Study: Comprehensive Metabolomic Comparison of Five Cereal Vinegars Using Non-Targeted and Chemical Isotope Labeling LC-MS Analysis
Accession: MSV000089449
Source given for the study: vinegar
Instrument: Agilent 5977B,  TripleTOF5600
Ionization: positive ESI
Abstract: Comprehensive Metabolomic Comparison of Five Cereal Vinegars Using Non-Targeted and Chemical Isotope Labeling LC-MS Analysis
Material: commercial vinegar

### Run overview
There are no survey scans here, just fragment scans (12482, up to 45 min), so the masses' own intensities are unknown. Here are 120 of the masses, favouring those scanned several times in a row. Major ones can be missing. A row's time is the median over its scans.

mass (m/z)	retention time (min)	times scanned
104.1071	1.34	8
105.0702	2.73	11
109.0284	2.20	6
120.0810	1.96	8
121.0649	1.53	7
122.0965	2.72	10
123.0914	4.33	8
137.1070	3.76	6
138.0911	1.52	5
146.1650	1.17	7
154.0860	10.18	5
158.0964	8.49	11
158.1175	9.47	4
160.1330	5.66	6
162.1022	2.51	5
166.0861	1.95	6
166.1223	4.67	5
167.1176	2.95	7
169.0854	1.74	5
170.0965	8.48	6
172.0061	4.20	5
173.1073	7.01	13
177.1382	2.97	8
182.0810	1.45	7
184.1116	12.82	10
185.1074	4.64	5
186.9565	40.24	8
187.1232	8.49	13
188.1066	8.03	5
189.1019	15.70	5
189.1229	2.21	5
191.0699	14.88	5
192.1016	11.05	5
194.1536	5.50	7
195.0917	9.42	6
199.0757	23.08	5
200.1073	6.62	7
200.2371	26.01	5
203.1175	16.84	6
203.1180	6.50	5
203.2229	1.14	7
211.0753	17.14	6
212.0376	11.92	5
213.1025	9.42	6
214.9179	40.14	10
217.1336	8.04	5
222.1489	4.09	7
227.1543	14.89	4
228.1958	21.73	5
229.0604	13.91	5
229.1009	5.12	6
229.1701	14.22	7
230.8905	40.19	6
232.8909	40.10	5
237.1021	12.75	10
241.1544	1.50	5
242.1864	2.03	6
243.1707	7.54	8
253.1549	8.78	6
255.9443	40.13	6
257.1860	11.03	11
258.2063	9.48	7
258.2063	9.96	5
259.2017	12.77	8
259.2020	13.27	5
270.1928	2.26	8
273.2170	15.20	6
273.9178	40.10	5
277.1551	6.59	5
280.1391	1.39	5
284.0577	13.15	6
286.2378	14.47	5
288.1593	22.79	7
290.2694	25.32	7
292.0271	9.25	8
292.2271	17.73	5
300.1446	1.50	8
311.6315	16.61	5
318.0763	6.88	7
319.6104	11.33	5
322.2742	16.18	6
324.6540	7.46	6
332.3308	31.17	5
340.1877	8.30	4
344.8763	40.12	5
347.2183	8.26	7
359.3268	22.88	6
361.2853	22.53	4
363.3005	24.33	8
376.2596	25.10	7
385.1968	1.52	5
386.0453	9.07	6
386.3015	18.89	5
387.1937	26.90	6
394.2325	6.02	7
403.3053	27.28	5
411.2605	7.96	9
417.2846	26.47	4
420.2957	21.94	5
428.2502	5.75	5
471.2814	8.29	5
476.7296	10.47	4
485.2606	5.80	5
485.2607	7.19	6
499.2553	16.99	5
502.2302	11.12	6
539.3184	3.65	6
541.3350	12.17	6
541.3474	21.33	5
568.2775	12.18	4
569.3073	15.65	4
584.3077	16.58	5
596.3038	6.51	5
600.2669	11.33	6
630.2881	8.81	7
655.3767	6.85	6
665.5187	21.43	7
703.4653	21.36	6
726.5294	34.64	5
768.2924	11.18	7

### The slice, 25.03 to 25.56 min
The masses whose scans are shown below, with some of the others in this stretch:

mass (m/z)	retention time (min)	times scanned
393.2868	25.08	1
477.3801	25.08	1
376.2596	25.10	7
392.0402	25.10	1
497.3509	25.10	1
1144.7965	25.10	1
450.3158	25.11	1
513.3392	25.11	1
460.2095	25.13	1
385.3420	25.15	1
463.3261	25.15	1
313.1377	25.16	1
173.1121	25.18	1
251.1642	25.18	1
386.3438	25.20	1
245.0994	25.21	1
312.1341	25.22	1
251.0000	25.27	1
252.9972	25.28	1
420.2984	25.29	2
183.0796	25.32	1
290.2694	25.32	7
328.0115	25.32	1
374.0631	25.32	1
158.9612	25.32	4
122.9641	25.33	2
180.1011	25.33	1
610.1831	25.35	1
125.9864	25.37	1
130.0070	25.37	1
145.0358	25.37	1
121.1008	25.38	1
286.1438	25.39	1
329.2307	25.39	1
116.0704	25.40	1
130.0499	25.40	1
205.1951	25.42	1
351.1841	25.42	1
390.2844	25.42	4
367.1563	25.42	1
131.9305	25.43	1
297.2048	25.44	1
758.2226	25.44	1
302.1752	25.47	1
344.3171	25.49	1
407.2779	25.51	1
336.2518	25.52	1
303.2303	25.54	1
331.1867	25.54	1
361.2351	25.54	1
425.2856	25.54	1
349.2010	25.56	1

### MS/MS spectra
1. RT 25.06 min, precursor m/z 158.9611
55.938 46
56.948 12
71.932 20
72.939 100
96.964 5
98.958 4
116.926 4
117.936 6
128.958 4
Likely inorganic or metal-containing ion.

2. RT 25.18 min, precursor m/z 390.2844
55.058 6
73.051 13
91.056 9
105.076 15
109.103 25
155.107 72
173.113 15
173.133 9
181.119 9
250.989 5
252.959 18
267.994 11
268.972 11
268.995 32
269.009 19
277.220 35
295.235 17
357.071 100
Fragments with one fitting formula: 173.133 C13H17+, 109.103 C8H13+.

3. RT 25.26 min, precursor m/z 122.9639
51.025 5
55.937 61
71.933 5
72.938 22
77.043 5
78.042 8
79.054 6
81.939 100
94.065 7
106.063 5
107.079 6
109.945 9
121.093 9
Likely inorganic or metal-containing ion.

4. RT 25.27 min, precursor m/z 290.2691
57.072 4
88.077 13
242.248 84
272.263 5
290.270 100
Likely formula C16H35NO3 ([M+H]+, ion C16H36NO3+). Class: Organonitrogen compounds. A better scan would help confirm this.
Possible structures for C16H35NO3 [M+H]+ (probability):
N,N-bis(2-hydroxyethyl)dodecan-1-amine oxide, CCCCCCCCCCCC[N+]([O-])(CCO)CCO 42%
something else 58%
Peak formulas, by exact mass:
242.248 C15H32NO+ (CH4O2 lost)
290.270 C16H36NO3+ (precursor)

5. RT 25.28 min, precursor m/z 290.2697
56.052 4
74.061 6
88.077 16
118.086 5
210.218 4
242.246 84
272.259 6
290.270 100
Ion formula C16H36NO3+; adduct and structure open. A better scan would help confirm this.

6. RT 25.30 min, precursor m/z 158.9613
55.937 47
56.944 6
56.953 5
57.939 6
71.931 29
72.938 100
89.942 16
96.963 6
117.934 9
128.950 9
Likely salt cluster ion.

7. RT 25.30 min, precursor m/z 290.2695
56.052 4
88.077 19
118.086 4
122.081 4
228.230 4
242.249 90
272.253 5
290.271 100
Likely formula C16H35NO3 ([M+H]+, ion C16H36NO3+). Class: Organonitrogen compounds.
Possible structures for C16H35NO3 [M+H]+ (probability):
N,N-bis(2-hydroxyethyl)dodecan-1-amine oxide, CCCCCCCCCCCC[N+]([O-])(CCO)CCO 49%
something else 51%
Peak formulas, by exact mass:
88.077 C4H10NO+
118.086 C5H12NO2+
122.081 C4H12NO3+
242.249 C15H32NO+ (CH4O2 lost)
290.271 C16H36NO3+ (precursor)

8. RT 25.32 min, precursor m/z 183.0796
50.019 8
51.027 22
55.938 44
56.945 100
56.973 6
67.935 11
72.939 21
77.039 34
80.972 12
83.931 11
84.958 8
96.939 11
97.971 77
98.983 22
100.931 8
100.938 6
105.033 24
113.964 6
Mass differences fit C6H6 to 105.033. Fragments with one fitting formula: 77.039 C6H5+.

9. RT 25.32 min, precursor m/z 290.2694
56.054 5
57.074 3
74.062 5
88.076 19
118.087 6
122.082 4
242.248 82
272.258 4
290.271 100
Likely formula C16H35NO3 ([M+H]+, ion C16H36NO3+). Class: Organonitrogen compounds.
Possible structures for C16H35NO3 [M+H]+ (probability):
N,N-bis(2-hydroxyethyl)dodecan-1-amine oxide, CCCCCCCCCCCC[N+]([O-])(CCO)CCO 49%
something else 51%
Peak formulas, by exact mass:
88.076 C4H10NO+
118.087 C5H12NO2+
122.082 C4H12NO3+
242.248 C15H32NO+ (CH4O2 lost)
272.258 C16H34NO2+ (H2O lost)
290.271 C16H36NO3+ (precursor)

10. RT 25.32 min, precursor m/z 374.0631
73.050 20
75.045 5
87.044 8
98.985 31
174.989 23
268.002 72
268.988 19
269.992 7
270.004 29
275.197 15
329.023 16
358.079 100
Fragments with one fitting formula: 87.044 C4H7O2+, 75.045 C3H7O2+.

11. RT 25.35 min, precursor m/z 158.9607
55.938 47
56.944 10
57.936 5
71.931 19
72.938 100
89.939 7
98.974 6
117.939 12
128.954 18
Likely inorganic or metal-containing ion.

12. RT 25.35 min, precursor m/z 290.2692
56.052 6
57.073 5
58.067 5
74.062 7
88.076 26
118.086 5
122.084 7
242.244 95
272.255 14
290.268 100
Ion formula probably C16H36NO3+. A better scan would help confirm this.

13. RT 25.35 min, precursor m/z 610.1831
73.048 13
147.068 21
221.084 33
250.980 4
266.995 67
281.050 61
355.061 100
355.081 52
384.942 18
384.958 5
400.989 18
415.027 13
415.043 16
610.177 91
Likely siloxane background ion. A better scan would help confirm this.

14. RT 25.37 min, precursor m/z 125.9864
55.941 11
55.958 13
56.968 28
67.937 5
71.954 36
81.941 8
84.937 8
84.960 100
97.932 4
Likely inorganic or metal-containing ion.

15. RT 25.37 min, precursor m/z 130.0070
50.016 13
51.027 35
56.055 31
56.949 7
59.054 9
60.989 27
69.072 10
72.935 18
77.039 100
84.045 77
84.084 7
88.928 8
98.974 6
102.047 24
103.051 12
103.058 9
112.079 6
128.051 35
Unassigned.

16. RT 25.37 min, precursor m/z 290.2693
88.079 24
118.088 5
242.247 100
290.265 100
Ranked ion formulas (unconfirmed): C16H36NO3+, score 0.58. Assuming C16H36NO3+: peaks explained: 242.247 C15H32NO+, 118.088 C5H12NO2+.

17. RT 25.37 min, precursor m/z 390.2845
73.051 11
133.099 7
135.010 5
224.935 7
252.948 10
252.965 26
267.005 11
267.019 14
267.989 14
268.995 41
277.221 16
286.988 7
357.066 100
Ion formula probably C20H40NO6+. A better scan would help confirm this. Much of the strong signal is not assigned to this ion.

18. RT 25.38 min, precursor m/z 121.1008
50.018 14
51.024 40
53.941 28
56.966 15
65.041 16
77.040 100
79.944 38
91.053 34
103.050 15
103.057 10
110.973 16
Fragments with one fitting formula: 77.040 C6H5+.

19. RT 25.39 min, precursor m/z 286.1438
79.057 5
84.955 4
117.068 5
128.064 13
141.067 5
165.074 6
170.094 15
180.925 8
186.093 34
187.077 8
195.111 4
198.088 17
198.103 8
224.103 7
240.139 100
Tentatively Piperine, O=C(C=CC=Cc1ccc2c(c1)OCO2)N1CCCCC1 (C17H19NO3, [M+H]+). Class: Benzodioxoles. A better scan would help confirm this.
Possible structures for C17H19NO3 [M+H]+ (probability):
Piperine, O=C(C=CC=Cc1ccc2c(c1)OCO2)N1CCCCC1 55%
CC1CCCN1C(=O)C=CC=Cc1ccc2c(c1)OCO2 3%
5-(1,3-benzodioxol-5-yl)-N-cyclopentylpenta-2,4-dienamide, O=C(C=CC=Cc1ccc2c(c1)OCO2)NC1CCCC1 3%
something else 39%
Peak formulas, by exact mass:
186.093 C12H12NO+
187.077 C12H11O2+ (C5H9NO lost)
240.139 C16H18NO+ (CH2O2 lost)

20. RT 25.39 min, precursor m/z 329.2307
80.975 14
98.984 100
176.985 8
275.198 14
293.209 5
Ion formula probably C18H33O5+. This spectrum alone may not be enough to confirm it. Much of the strong signal is not assigned to this ion.

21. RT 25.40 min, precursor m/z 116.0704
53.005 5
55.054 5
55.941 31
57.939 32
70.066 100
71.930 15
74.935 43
Tentatively Proline, O=C(O)C1CCCN1 or a related isomer (C5H9NO2, [M+H]+). Much of the strong signal is not assigned to this ion.

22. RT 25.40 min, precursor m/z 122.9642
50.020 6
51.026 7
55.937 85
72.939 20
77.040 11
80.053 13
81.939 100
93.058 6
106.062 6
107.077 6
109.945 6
Likely inorganic or metal-containing ion.

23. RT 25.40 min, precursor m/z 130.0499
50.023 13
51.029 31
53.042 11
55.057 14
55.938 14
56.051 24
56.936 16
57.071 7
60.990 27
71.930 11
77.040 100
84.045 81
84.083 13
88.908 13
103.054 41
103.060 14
Ion formula C5H8NO3+; adduct and structure open.

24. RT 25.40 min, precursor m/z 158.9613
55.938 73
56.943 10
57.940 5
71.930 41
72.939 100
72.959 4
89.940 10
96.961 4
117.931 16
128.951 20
Likely salt cluster ion.

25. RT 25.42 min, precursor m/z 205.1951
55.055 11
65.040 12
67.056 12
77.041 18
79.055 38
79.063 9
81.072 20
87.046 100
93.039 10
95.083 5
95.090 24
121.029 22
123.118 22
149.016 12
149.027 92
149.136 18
Ion formula C15H25+; adduct and structure open. Much of the strong signal is not assigned to this ion.

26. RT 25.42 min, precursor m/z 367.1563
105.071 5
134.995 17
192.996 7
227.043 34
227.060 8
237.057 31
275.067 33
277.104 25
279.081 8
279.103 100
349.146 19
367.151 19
Mass differences fit H2O to 349.146. Fragments with one fitting formula: 105.071 C8H9+.

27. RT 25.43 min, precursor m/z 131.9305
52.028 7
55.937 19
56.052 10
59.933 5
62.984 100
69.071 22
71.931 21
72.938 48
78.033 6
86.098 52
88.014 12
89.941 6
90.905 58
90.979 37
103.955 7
Likely inorganic or metal-containing ion.

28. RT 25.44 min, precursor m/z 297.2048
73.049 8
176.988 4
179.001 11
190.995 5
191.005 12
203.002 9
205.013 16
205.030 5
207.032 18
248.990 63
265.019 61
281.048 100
Likely siloxane background ion.

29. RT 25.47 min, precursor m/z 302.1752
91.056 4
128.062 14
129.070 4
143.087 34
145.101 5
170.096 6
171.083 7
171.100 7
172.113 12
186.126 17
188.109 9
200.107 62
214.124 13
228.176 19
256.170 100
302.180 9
Likely formula C18H23NO3 ([M+H]+, ion C18H24NO3+). Class: Carboxylic acids and derivatives.
Peak formulas, by exact mass:
128.062 C10H8+•
129.070 C10H9+
143.087 C11H11+
145.101 C11H13+
172.113 C12H14N+
200.107 C13H14NO+
214.124 C14H16NO+ (C4H8O2 lost)
228.176 C16H22N+ (C2H2O3 lost)
256.170 C17H22NO+ (CH2O2 lost)

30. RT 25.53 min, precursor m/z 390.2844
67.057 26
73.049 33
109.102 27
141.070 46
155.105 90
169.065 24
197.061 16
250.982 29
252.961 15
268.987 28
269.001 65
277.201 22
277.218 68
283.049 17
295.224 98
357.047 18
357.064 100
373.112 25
Ion formula probably C20H40NO6+. This spectrum alone may not be enough to confirm it.

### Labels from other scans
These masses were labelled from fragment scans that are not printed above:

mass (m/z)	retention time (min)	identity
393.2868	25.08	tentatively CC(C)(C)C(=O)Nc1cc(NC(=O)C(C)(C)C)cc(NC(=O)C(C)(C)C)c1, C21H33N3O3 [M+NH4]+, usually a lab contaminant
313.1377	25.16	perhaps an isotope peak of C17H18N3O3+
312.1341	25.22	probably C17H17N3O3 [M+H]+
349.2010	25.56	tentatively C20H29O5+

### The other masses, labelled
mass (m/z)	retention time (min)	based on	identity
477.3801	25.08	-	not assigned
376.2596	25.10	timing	probably [M+H]+ of the molecule that gives 393.2868 (C21H33N3O3), usually a lab contaminant
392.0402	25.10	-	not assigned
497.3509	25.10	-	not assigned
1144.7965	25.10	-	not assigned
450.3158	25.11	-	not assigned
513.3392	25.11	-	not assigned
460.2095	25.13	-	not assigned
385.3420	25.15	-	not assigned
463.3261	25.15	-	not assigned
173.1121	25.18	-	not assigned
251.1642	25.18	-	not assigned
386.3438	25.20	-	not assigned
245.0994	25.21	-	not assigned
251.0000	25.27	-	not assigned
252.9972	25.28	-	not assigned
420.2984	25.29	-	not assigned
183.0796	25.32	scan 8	not assigned
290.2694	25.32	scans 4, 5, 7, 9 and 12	probably C16H35NO3 [M+H]+
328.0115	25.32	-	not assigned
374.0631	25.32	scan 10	not assigned
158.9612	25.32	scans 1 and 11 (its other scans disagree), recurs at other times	probably an inorganic or metal-containing ion (perhaps background, or a peak's tail)
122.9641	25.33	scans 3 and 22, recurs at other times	probably an inorganic or metal-containing ion (perhaps background, or a peak's tail)
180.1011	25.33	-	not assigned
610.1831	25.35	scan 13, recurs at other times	probably a siloxane background ion (perhaps background, or a peak's tail)
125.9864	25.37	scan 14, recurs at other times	probably an inorganic or metal-containing ion (perhaps background, or a peak's tail)
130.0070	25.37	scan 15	not assigned
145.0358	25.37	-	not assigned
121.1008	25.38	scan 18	not assigned
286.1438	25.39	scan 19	tentatively Piperine, C17H19NO3 [M+H]+
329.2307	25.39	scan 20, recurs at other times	tentatively C18H33O5+ (the spectrum may be mixed) (perhaps background, or a peak's tail)
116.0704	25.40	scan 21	tentatively Proline or an isomer, C5H9NO2 [M+H]+ (the spectrum may be mixed)
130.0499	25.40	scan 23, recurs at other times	probably C5H8NO3+ (perhaps background, or a peak's tail)
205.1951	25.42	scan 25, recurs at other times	probably C15H25+ (the spectrum may be mixed) (perhaps background, or a peak's tail)
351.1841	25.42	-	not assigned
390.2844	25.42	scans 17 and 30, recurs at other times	tentatively C20H40NO6+ (the spectrum may be mixed) (perhaps background, or a peak's tail)
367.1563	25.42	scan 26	not assigned
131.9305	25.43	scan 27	probably an inorganic or metal-containing ion
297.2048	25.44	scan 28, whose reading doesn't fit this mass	not assigned
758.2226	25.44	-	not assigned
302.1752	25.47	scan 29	probably C18H23NO3 [M+H]+
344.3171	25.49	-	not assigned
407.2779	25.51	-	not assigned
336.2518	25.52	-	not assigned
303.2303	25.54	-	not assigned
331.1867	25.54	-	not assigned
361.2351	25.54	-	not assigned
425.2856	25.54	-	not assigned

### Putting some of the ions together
- At 25.08 min, 2 masses probably come from one molecule, tentatively CC(C)(C)C(=O)Nc1cc(NC(=O)C(C)(C)C)cc(NC(=O)C(C)(C)C)c1 (C21H33N3O3), usually a lab contaminant: 393.2868 [M+NH4]+ and 376.2596 [M+H]+.